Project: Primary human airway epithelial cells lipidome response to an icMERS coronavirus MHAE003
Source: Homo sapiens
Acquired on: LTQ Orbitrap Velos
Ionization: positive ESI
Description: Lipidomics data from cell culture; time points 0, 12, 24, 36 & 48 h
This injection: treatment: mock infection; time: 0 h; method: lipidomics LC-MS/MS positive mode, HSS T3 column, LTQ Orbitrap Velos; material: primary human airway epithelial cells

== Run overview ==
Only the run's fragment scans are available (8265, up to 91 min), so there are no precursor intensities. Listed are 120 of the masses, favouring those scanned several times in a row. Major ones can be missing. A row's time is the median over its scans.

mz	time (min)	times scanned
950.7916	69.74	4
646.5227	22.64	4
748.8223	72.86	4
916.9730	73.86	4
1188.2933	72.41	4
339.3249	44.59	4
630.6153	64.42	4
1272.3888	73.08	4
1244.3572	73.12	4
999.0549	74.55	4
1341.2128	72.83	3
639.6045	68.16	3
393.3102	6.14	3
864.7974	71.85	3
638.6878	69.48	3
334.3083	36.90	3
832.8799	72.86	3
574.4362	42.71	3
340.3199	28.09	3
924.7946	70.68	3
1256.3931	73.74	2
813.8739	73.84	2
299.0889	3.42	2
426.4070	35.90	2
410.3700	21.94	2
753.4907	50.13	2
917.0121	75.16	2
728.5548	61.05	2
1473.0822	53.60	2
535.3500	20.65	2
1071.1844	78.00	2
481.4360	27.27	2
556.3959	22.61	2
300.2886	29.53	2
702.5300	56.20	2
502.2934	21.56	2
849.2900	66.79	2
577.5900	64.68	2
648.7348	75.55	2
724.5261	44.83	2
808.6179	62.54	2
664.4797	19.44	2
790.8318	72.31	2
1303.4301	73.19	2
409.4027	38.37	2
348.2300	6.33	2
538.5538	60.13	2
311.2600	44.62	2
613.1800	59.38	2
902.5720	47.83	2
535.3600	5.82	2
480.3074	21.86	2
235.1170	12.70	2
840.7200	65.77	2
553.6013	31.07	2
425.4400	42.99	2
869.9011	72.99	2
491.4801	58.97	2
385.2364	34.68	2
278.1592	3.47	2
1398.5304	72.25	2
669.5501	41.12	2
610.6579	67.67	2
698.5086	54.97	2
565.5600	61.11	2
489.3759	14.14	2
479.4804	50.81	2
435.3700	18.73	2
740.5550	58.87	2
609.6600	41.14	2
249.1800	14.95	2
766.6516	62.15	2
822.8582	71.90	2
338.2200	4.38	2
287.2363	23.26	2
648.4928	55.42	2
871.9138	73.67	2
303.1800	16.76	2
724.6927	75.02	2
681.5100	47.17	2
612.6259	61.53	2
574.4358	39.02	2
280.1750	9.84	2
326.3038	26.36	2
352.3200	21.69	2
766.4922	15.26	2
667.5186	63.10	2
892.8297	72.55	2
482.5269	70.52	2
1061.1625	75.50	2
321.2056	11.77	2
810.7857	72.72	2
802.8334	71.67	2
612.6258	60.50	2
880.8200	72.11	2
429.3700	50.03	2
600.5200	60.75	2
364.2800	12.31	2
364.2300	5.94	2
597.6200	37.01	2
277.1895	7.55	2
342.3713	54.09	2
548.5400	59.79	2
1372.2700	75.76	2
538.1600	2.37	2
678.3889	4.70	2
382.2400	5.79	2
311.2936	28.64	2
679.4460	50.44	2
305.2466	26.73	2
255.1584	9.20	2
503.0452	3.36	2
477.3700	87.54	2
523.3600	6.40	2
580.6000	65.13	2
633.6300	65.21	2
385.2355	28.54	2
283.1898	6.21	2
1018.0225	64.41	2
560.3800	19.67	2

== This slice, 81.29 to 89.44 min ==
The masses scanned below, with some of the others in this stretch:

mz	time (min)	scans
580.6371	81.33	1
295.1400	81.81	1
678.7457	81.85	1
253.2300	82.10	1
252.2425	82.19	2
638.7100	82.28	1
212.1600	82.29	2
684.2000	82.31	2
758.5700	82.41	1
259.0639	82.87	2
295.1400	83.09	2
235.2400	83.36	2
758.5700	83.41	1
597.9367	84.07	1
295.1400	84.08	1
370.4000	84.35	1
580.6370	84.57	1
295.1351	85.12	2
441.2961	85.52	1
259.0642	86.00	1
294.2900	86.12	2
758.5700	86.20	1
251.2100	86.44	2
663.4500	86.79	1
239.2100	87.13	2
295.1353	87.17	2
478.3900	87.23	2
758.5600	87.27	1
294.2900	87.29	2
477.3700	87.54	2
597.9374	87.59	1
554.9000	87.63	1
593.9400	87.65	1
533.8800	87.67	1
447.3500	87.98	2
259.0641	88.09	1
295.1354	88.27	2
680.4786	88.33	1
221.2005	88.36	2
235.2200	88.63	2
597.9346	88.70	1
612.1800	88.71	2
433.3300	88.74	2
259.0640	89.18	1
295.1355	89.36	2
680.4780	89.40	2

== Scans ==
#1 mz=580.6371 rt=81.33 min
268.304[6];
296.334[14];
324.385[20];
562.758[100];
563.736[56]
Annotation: Reads as inorganic or metal-containing ion. (p = 0.80)

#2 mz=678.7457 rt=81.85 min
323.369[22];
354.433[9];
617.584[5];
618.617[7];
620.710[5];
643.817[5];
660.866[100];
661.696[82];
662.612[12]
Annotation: Reads as inorganic or metal-containing ion. (p = 0.65)

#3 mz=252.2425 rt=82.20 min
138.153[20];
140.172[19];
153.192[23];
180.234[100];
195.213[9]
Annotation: Composition C15H30N3+; not identified further. This scan alone may not settle the call. Much of the strong signal is not assigned to this ion.

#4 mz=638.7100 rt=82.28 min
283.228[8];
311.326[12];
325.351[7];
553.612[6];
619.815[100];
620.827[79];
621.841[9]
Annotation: Reads as inorganic or metal-containing ion. (p = 0.65)

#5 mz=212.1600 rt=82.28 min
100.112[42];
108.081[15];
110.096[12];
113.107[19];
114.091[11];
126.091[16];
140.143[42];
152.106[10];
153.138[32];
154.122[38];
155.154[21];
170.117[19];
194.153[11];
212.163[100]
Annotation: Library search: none. No formula scored well. Small ions: 100.112 C6H14N+.

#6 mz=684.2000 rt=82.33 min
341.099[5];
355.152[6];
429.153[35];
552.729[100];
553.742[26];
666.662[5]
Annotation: Reads as siloxane background ion. This scan alone may not settle the call. (p = 0.93)

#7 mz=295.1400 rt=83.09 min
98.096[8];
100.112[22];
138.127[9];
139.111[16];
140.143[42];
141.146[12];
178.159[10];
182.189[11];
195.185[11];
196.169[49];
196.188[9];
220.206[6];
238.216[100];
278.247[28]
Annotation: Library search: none. No formula scored well. Small ions: 140.143 C9H18N+, 138.127 C9H16N+, 100.112 C6H14N+, 98.096 C6H12N+.

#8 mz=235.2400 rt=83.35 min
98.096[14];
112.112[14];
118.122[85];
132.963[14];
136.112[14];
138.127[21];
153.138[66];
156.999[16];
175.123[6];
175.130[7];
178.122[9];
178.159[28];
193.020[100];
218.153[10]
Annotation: Possibly a dimer of the ion at 118.122. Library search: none. No formula scored well.

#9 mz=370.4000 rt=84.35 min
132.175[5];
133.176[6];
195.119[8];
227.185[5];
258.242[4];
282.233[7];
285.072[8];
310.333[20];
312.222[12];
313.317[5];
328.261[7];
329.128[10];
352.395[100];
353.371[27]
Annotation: Tentative composition C24H52NO+. This scan alone may not settle the call.

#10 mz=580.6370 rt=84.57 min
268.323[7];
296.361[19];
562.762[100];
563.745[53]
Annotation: Reads as inorganic or metal-containing ion. (p = 0.80)

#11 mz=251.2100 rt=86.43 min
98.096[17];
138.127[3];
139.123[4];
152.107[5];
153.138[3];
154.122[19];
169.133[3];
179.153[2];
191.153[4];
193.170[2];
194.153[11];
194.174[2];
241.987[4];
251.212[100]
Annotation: Level 4: C15H26N2O | [M+H]+.
Fragment ions: 98.096: C6H12N+; 138.127: C9H16N+; 139.123: C8H15N2+; 152.107: C9H14NO+ (loss of C6H13N); 153.138: C9H17N2+ (loss of C6H10O); 154.122: C9H16NO+ (loss of C6H11N); 169.133: C9H17N2O+ (loss of C6H10); 179.153: C11H19N2+ (loss of C4H8O); 191.153: C12H19N2+ (loss of C3H8O); 193.170: C12H21N2+ (loss of C3H6O); 194.153: C12H20NO+ (loss of C3H7N); 251.212: C15H27N2O+ precursor

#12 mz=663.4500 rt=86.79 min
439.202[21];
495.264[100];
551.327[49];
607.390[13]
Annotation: Tris(2,4-di-tert-butylphenyl)phosphate, C42H63O4P, [M+H]+, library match (level 2). SMILES CC(C)(C)c1ccc(OP(=O)(Oc2ccc(C(C)(C)C)cc2C(C)(C)C)Oc2ccc(C(C)(C)C)cc2C(C)(C)C)c(C(C)(C)C)c1 No standard was run, so an isomer is possible.
Fragment ions: 439.202: C26H32O4P+; 495.264: C30H40O4P+; 551.327: C34H48O4P+; 607.390: C38H56O4P+ (loss of C4H8)

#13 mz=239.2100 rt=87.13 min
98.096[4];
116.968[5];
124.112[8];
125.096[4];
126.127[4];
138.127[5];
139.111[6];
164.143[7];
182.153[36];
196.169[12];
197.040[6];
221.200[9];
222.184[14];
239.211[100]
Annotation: Likely formula C14H26N2O ([M+H]+, ion C14H27N2O+). (p = 0.71).
Fragment ions: 98.096: C6H12N+; 124.112: C8H14N+; 125.096: C8H13O+; 126.127: C8H16N+; 138.127: C9H16N+; 139.111: C9H15O+; 164.143: C11H18N+ (loss of C3H9NO); 182.153: C11H20NO+ (loss of C3H7N); 196.169: C12H22NO+ (loss of C2H5N); 221.200: C14H25N2+ (loss of H2O); 222.184: C14H24NO+ (loss of NH3); 239.211: C14H27N2O+ precursor

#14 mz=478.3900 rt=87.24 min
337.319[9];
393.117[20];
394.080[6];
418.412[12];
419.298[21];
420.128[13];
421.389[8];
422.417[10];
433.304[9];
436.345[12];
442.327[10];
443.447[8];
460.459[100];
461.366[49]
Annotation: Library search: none. No formula scored well. Losses from the precursor: NH3 to 461.366, C3H6 to 436.345.

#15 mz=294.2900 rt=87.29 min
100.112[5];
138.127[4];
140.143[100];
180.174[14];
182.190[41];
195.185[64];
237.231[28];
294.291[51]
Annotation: Likely formula C18H35N3 ([M+H]+, ion C18H36N3+). (p = 0.87).
Fragment ions: 100.112: C6H14N+; 138.127: C9H16N+; 140.143: C9H18N+; 180.174: C12H22N+; 182.190: C12H24N+; 195.185: C12H23N2+ (loss of C6H13N); 237.231: C15H29N2+ (loss of C3H7N); 294.291: C18H36N3+ precursor

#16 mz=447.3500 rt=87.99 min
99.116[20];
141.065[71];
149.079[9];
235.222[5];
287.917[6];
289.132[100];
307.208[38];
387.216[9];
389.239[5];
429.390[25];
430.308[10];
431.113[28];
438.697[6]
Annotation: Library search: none. No formula scored well. Small ions: 141.065 C6H9N2O2+, 99.116 C7H15+.

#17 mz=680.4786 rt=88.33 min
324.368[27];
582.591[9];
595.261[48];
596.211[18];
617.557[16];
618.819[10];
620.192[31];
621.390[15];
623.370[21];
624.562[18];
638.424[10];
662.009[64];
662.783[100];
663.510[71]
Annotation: Tentative composition C42H67NO4P+. This ion alone may not settle the call.

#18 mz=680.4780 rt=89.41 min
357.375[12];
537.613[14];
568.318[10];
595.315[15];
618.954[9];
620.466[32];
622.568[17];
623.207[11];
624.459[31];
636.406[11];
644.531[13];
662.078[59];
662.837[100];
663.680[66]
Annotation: Tentative composition C42H67NO4P+. This ion alone may not settle the call.

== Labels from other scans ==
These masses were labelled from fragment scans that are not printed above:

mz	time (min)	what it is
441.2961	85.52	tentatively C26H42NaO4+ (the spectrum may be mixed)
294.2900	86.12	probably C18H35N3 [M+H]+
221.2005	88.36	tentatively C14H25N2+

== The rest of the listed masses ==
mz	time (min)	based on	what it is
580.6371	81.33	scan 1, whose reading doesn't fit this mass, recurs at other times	unassigned (perhaps background, or a peak's tail)
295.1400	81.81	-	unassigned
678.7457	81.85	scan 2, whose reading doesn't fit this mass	unassigned
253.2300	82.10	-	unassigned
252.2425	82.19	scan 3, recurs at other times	probably C15H30N3+ (the spectrum may be mixed) (perhaps background, or a peak's tail)
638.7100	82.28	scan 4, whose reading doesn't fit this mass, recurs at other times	unassigned (perhaps background, or a peak's tail)
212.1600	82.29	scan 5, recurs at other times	unassigned (perhaps background, or a peak's tail)
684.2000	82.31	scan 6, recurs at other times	probably a siloxane background ion (perhaps background, or a peak's tail)
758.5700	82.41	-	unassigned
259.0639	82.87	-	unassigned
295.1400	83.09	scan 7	unassigned
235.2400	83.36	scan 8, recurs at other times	unassigned (perhaps background, or a peak's tail)
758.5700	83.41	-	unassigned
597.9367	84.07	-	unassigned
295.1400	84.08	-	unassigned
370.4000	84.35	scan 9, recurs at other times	tentatively C24H52NO+ (perhaps background, or a peak's tail)
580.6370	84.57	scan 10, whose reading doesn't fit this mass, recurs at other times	unassigned (perhaps background, or a peak's tail)
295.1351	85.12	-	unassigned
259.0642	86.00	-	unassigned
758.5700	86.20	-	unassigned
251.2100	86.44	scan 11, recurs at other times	probably C15H26N2O [M+H]+ (perhaps background, or a peak's tail)
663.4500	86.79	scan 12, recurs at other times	putatively Tris(2,4-di-tert-butylphenyl)phosphate, C42H63O4P [M+H]+, usually a lab contaminant (perhaps background, or a peak's tail)
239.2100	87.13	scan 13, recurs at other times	probably C14H26N2O [M+H]+ (perhaps background, or a peak's tail)
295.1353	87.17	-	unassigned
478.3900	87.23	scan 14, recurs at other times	unassigned (perhaps background, or a peak's tail)
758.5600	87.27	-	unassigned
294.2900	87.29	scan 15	probably C18H35N3 [M+H]+
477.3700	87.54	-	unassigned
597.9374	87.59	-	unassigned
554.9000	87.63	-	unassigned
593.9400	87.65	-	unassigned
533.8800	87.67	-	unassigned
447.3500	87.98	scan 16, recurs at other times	unassigned (perhaps background, or a peak's tail)
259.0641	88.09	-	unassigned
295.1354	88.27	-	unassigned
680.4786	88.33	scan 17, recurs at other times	tentatively C42H67NO4P+ (perhaps background, or a peak's tail)
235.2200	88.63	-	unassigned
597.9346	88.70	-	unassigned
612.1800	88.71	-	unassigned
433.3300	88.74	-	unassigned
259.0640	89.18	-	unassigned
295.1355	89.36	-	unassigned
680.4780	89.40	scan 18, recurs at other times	tentatively C42H67NO4P+ (perhaps background, or a peak's tail)